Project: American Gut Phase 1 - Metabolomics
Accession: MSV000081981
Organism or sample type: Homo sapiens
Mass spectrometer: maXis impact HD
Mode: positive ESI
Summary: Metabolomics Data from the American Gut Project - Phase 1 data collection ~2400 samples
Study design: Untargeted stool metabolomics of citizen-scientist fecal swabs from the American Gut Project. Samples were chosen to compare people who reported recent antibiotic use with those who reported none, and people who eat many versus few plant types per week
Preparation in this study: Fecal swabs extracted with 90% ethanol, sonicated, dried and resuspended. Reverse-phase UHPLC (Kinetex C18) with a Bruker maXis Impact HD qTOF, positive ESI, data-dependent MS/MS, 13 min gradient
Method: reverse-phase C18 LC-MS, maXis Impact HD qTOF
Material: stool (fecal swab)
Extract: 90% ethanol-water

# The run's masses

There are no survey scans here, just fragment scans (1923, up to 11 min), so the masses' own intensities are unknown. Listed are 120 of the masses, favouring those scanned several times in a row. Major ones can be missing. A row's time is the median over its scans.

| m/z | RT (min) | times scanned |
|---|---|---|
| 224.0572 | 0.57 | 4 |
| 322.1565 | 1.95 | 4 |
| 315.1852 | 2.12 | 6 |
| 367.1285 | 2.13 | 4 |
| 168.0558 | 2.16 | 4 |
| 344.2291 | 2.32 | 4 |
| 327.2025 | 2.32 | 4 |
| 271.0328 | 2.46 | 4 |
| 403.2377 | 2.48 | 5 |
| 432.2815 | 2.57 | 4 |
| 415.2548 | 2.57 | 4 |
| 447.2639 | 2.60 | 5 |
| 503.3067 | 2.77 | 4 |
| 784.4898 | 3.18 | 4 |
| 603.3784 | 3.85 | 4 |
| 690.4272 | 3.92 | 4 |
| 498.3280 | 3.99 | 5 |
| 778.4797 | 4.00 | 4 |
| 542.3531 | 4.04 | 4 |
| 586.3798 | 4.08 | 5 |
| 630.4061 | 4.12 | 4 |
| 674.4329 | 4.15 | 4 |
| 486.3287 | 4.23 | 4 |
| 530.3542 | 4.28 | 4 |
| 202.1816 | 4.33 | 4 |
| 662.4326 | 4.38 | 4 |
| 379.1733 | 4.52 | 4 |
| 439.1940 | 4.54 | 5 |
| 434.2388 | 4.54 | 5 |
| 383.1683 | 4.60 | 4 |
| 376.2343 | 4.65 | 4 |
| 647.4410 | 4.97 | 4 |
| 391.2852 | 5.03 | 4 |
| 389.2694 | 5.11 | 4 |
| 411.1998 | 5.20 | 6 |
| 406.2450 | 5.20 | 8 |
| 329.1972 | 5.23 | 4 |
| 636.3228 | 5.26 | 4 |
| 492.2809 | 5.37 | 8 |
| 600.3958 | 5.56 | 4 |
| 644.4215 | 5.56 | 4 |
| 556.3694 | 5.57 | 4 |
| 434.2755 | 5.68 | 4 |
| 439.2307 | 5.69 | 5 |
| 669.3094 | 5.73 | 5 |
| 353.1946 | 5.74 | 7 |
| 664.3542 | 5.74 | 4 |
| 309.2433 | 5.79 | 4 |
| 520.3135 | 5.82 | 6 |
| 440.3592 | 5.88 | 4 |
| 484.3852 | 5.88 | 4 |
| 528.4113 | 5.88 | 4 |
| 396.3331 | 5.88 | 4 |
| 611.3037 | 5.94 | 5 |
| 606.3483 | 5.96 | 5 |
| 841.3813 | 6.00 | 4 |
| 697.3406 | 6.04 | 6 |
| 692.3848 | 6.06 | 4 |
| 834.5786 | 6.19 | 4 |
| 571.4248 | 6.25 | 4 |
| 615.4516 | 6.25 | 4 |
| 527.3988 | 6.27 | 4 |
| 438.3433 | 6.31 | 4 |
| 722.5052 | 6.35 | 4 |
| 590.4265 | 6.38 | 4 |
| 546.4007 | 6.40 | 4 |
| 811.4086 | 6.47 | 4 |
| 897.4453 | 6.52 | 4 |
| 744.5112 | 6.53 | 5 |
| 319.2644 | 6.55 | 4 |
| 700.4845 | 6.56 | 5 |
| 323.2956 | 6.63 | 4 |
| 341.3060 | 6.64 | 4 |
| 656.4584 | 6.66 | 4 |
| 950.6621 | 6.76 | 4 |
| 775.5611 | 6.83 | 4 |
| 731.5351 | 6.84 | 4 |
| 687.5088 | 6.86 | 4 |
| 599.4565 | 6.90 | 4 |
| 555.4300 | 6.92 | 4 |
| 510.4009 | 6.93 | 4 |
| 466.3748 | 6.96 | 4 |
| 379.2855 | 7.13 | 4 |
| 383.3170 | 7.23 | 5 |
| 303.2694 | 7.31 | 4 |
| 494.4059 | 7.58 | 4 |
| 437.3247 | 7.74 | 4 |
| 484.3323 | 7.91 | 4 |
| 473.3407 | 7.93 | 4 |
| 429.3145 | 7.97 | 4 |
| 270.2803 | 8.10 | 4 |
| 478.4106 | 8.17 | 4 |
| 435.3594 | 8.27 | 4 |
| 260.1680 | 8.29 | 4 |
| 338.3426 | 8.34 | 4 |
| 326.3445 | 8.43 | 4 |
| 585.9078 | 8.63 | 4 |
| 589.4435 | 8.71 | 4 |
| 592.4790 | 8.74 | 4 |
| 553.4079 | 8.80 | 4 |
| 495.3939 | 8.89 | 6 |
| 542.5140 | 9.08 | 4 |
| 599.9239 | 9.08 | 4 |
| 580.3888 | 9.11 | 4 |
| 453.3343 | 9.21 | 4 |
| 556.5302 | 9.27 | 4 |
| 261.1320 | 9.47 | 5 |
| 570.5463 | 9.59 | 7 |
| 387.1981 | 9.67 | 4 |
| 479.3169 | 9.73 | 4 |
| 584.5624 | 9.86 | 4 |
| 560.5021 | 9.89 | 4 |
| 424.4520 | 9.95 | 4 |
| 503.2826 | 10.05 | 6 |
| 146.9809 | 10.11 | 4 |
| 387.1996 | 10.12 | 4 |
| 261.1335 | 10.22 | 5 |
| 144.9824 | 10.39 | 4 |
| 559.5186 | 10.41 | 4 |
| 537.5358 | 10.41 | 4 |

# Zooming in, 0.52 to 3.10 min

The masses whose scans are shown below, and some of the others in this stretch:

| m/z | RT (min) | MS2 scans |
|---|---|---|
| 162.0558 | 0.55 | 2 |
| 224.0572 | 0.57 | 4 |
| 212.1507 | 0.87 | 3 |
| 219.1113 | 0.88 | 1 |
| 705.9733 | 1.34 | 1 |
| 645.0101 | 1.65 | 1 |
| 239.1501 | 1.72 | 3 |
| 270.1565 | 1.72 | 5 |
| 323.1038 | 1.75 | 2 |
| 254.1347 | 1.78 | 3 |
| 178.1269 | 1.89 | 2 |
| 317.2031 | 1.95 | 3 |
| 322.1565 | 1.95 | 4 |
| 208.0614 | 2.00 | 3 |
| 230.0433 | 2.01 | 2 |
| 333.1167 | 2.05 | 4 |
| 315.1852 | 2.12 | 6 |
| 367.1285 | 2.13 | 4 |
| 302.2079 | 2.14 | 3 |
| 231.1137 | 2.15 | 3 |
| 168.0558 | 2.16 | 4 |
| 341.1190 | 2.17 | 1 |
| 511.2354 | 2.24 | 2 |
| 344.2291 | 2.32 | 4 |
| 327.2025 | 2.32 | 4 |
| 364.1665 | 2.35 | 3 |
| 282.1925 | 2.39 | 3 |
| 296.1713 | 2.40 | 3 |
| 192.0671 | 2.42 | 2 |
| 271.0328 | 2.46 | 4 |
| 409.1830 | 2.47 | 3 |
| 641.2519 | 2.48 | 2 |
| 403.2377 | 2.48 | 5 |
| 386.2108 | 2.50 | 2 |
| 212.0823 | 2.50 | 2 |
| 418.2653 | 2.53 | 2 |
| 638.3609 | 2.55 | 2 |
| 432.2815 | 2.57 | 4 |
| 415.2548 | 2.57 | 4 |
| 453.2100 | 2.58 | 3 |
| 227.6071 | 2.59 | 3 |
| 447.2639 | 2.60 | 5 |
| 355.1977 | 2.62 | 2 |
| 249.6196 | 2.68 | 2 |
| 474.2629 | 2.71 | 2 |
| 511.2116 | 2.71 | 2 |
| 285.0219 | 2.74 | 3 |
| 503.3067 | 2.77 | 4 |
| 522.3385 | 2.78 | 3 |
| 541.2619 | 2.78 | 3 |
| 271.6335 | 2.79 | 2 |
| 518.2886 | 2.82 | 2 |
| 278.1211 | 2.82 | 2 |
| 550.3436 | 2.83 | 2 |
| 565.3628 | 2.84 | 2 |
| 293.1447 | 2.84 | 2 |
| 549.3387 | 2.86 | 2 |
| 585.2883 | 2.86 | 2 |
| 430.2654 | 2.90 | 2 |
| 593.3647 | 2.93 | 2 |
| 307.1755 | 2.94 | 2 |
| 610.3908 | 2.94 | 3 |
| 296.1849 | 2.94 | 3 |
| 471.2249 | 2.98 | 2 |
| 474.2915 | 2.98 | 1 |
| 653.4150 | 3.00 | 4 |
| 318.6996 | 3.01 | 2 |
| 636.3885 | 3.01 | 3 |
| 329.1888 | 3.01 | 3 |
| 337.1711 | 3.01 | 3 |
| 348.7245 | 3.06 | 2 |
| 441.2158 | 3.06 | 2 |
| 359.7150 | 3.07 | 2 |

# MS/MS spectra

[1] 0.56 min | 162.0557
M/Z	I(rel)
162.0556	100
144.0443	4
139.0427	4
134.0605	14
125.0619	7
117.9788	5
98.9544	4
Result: Best ion formula, uncertain: C9H8NO2+. This scan alone may not settle the call.

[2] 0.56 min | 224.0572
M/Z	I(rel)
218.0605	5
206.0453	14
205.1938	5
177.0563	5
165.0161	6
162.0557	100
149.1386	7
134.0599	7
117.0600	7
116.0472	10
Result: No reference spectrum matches. Formula: undetermined. Neutral losses: H2O to 206.0453.

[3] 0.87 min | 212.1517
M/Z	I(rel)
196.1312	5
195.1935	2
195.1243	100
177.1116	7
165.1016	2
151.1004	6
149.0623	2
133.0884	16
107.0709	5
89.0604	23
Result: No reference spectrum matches. Formula: undetermined. Neutral losses: NH3 to 195.1243. Low-mass fragments fit 107.0709 C4H11O3+.

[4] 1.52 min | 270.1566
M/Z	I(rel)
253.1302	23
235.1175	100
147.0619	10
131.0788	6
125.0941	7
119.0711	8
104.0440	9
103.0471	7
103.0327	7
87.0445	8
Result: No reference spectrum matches. Formula: undetermined. Neutral losses: NH3 to 253.1302.

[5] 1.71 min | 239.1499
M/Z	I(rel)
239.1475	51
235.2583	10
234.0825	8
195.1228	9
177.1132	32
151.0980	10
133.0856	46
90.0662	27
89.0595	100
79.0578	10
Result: Likely pentaethylene glycol, OCCOCCOCCOCCOCCO (C10H22O6, [M+H]+). (p = 0.86). Class: Organooxygen compounds. This scan alone may not settle the call.
Peak assignments:
  89.0595 C4H9O2+ from *CCOCCO
  195.1228 C8H19O5+
  239.1475 C10H23O6+ (precursor)
Ranked candidates for C10H22O6 [M+H]+:
  pentaethylene glycol, OCCOCCOCCOCCOCCO (0.86)
  not listed (0.14)

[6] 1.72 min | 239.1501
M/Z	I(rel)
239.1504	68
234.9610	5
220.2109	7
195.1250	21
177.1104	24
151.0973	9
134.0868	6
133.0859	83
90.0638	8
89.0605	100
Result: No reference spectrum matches. Candidate ion formulas, none certain: C10H23O6+ 0.10. Low-mass fragments fit 89.0605 C4H9O2+.

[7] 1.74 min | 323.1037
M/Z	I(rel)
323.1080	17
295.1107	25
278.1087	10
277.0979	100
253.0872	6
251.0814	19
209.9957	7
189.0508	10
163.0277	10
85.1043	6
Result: Best ion formula, uncertain: C18H15N2O4+. This scan alone may not settle the call. (p = 0.74).
Peak assignments:
  251.0814 C15H11N2O2+
  277.0979 C17H13N2O2+

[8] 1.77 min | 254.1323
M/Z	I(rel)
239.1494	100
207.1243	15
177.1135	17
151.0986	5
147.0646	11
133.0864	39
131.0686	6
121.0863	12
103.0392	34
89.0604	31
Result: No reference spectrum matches. Formula: undetermined.

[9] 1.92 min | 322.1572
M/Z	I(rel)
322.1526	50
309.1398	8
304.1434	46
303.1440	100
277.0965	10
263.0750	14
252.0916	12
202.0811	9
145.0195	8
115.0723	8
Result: Best ion formula, uncertain: C19H20N3O2+.

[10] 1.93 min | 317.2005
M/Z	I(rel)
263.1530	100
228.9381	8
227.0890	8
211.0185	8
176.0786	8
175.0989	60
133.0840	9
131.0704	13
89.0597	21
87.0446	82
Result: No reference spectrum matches. Formula: undetermined. Low-mass fragments fit 89.0597 C4H9O2+, 87.0446 C4H7O2+.

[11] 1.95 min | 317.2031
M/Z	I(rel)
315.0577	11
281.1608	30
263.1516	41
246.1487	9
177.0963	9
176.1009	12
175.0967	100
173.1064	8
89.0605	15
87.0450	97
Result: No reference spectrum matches. Formula: undetermined. Low-mass fragments fit 173.1064 C11H13N2+, 89.0605 C4H9O2+.

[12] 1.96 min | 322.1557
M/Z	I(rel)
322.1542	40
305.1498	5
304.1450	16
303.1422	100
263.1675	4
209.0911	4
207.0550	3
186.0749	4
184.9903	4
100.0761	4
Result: Best ion formula, uncertain: C19H20N3O2+. This scan alone may not settle the call.

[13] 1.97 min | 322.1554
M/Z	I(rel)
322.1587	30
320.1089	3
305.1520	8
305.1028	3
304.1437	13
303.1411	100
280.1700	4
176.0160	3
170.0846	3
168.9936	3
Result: Best ion formula, uncertain: C19H20N3O2+. This scan alone may not settle the call.

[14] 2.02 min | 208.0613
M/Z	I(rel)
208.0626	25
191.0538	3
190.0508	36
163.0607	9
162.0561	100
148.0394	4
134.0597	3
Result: The ion is C10H10NO4+. This scan alone may not settle the call.

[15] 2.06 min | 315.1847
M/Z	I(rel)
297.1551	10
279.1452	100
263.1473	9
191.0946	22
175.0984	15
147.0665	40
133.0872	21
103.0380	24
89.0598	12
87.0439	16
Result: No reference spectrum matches. Formula: undetermined. Low-mass fragments fit 103.0380 C4H7O3+, 89.0598 C4H9O2+, 87.0439 C4H7O2+.

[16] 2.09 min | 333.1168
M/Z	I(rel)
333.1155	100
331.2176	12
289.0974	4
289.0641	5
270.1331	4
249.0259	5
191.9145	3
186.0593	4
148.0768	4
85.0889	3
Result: Best ion formula, uncertain: C12H22NaO9+. This scan alone may not settle the call.

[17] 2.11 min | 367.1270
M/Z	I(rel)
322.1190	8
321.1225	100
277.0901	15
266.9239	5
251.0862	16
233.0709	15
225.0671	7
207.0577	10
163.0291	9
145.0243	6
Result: Best ion formula, uncertain: C20H19N2O5+. This scan alone may not settle the call. (p = 0.79).
Peak assignments:
  145.0243 C4H5N2O4+
  233.0709 C15H9N2O+
  321.1225 C19H17N2O3+

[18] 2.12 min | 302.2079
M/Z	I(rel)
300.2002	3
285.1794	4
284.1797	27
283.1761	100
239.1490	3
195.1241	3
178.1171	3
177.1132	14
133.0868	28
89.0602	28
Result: Likely magnesium adduct ion: MgC16H31O2Na+. (p = 0.53)

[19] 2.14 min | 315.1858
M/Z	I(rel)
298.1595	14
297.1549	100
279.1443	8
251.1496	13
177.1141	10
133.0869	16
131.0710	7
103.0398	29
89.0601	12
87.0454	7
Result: Likely magnesium adduct ion: MgC15H31O3S+. (p = 0.50)

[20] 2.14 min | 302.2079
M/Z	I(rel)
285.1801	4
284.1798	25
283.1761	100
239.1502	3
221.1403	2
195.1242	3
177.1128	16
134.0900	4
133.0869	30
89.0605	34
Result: Likely magnesium adduct ion: MgC16H31O2Na+. (p = 0.53)

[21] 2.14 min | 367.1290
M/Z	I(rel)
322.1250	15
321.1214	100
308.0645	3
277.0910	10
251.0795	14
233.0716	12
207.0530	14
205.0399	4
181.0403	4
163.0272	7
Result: Best ion formula, uncertain: C20H19N2O5+. This scan alone may not settle the call. (p = 0.82).
Peak assignments:
  207.0530 C10H9NO4+•
  233.0716 C15H9N2O+
  251.0795 C15H11N2O2+
  321.1214 C19H17N2O3+

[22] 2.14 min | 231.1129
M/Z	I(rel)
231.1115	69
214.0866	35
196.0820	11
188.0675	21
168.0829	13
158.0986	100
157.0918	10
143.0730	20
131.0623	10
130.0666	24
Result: The ion is C13H15N2O2+. This scan alone may not settle the call.

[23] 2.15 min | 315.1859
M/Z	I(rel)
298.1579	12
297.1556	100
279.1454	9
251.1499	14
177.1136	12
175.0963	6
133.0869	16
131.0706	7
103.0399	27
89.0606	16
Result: Likely magnesium adduct ion: MgC15H31O3S+. (p = 0.50)

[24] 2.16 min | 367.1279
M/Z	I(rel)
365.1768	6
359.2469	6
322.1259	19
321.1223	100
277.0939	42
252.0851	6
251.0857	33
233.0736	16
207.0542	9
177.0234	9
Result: C18H18F3N2O3+; most likely C18H17F3N2O3 as [M+H]+. No structure assigned. This scan alone may not settle the call. (p = 0.79).
Peak assignments:
  233.0736 C9H11F2N2O3+
  251.0857 C17H12FO+
  252.0851 C10H13F3NO3+
  277.0939 C15H12F3N2+
  321.1223 C17H16F3N2O+
Ranked candidates for C18H17F3N2O3 [M+H]+:
  Ridogrel, O=C(O)CCCCON=C(c1cccnc1)c1cccc(C(F)(F)F)c1 (0.25)
  not listed (0.75)

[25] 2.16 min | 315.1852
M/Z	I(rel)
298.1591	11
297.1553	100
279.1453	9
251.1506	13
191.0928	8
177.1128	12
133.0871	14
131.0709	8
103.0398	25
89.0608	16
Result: Likely magnesium adduct ion: MgC15H31O3S+. (p = 0.50)

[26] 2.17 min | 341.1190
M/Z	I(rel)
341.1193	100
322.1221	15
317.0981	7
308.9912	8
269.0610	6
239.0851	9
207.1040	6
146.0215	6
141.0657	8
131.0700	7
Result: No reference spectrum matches. Formula: undetermined. Low-mass fragments fit 141.0657 C6H9N2O2+.

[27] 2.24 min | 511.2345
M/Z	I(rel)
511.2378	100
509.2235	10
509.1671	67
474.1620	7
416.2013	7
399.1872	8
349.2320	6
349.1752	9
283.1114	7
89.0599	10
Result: Best ion formula, uncertain: C20H40NaO13+. This ion alone may not settle the call.

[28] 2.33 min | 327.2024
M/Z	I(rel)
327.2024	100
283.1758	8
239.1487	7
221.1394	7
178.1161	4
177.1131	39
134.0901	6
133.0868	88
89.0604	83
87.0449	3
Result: The ion is C14H31O8+. This scan alone may not settle the call.

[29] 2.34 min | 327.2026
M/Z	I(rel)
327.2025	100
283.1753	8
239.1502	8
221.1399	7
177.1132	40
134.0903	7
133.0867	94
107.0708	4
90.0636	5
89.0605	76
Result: The ion is C14H31O8+. This scan alone may not settle the call.

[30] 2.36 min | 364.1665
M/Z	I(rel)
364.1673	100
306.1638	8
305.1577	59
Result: Best ion formula, uncertain: C21H22N3O3+. This scan alone may not settle the call.

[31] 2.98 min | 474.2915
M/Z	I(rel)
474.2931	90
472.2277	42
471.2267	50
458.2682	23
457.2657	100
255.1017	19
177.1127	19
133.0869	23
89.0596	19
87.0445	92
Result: C20H44NO11+; most likely C20H40O11 as [M+NH4]+. No structure assigned. This scan alone may not settle the call. (p = 0.86).
Peak assignments:
  87.0445 C4H7O2+
  89.0596 C4H9O2+
  255.1017 C16H15O3+
  457.2657 C20H41O11+
  474.2931 C20H44NO11+ (precursor)
Ranked candidates for C20H40O11 [M+NH4]+:
  CC(=O)OCCOCCOCCOCCOCCOCCOCCOCCOCCO (in silico) (0.18)
  not listed (0.82)

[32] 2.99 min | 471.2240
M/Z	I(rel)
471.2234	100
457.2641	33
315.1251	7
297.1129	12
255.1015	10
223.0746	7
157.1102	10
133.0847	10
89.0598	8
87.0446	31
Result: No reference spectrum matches. Formula: undetermined. Low-mass fragments fit 89.0598 C4H9O2+, 87.0446 C4H7O2+.

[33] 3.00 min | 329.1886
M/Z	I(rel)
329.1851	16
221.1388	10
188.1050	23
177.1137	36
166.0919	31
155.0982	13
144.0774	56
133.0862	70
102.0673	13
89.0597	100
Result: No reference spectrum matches. Formula: undetermined. Low-mass fragments fit 89.0597 C4H9O2+.

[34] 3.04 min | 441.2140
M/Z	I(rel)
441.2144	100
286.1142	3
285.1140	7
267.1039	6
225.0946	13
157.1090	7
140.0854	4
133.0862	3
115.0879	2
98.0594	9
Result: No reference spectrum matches. Formula: undetermined.

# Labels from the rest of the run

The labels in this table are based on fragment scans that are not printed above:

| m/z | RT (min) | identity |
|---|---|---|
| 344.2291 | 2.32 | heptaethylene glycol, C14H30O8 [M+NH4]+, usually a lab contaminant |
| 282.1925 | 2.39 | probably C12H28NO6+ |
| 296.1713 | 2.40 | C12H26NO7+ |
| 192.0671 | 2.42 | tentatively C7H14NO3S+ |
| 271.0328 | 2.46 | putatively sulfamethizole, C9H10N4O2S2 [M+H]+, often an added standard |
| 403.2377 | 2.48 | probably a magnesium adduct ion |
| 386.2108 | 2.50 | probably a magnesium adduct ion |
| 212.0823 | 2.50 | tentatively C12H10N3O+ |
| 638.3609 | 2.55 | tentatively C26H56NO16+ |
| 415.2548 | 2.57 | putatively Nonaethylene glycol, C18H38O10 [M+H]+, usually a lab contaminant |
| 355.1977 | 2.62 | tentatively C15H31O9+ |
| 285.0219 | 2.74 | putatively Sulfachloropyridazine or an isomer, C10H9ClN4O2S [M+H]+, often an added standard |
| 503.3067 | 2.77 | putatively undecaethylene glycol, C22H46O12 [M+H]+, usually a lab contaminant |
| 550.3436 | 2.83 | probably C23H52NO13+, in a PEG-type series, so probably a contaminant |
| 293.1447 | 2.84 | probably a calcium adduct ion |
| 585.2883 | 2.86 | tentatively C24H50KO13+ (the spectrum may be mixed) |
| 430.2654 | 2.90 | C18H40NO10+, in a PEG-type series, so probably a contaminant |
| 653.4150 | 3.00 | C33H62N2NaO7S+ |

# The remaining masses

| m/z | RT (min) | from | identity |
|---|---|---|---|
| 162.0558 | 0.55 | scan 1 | tentatively C9H8NO2+ |
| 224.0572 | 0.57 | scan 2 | unlabelled |
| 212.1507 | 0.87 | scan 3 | unlabelled |
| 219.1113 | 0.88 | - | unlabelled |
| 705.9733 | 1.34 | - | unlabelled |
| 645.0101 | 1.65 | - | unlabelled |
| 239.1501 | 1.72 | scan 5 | likely pentaethylene glycol, C10H22O6 [M+H]+, usually a lab contaminant |
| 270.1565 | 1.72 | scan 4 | unlabelled |
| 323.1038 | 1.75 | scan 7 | tentatively C18H15N2O4+ |
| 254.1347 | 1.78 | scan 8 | unlabelled |
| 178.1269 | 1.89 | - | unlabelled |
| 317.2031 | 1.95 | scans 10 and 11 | unlabelled |
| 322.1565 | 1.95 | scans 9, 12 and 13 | tentatively C19H20N3O2+ |
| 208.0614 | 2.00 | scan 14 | probably C10H10NO4+ |
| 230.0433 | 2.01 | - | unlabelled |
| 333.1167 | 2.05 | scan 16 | tentatively C12H22NaO9+ |
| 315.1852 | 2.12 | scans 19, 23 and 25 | probably a magnesium adduct ion |
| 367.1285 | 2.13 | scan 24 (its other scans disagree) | probably C18H17F3N2O3 [M+H]+ |
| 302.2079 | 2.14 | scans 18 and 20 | probably a magnesium adduct ion |
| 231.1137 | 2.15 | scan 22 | probably C13H15N2O2+ |
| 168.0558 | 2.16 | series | likely a PEG-type polymer or detergent, one of a series 44.026 Da apart in neutral mass |
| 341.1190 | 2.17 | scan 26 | unlabelled |
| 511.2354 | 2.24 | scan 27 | tentatively C20H40NaO13+ |
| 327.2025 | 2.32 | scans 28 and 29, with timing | probably [M+H]+ of the molecule that gives 344.2291 (heptaethylene glycol), usually a lab contaminant |
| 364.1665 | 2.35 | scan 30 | tentatively C21H22N3O3+ |
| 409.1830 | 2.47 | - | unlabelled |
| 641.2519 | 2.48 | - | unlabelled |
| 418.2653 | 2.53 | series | likely a PEG-type polymer or detergent, one of a series 44.026 Da apart in neutral mass |
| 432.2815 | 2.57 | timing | probably [M+NH4]+ of the molecule that gives 415.2548 (putatively Nonaethylene glycol), usually a lab contaminant |
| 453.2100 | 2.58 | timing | probably [M+K]+ of the molecule that gives 415.2548 (putatively Nonaethylene glycol), usually a lab contaminant |
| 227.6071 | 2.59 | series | likely a PEG-type polymer or detergent, one of a series 44.026 Da apart in neutral mass |
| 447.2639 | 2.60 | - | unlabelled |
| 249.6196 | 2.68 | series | likely a PEG-type polymer or detergent, one of a series 44.026 Da apart in neutral mass |
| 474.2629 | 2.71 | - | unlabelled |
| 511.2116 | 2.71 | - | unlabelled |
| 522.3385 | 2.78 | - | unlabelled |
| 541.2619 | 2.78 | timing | probably [M+K]+ of the molecule that gives 503.3067 (putatively undecaethylene glycol), usually a lab contaminant |
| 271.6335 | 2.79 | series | likely a PEG-type polymer or detergent, one of a series 44.026 Da apart in neutral mass |
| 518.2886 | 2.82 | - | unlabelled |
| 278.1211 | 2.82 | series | likely a PEG-type polymer or detergent, one of a series 44.026 Da apart in neutral mass |
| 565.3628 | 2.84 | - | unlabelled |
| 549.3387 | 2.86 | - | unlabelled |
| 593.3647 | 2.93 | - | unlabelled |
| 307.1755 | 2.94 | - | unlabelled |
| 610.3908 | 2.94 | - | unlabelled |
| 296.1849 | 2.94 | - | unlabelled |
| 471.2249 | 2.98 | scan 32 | unlabelled |
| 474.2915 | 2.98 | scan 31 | probably C20H40O11 [M+NH4]+, in a PEG-type series, so probably a contaminant |
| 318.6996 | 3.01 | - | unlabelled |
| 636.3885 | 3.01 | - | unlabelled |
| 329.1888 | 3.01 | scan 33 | unlabelled |
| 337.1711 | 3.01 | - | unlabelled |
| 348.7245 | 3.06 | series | likely a PEG-type polymer or detergent, one of a series 44.026 Da apart in neutral mass |
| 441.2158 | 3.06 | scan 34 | unlabelled |
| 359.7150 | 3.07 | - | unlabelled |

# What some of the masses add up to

- At 2.32 min, 2 masses probably come from one molecule, heptaethylene glycol (C14H30O8), usually a lab contaminant: 344.2291 [M+NH4]+ and 327.2025 [M+H]+.
- At 2.57 min, 3 masses probably come from one molecule, putatively Nonaethylene glycol (C18H38O10), usually a lab contaminant: 415.2548 [M+H]+, 432.2815 [M+NH4]+ and 453.2100 [M+K]+.
- At 2.77 min, 2 masses probably come from one molecule, putatively undecaethylene glycol (C22H46O12), usually a lab contaminant: 503.3067 [M+H]+ and 541.2619 [M+K]+.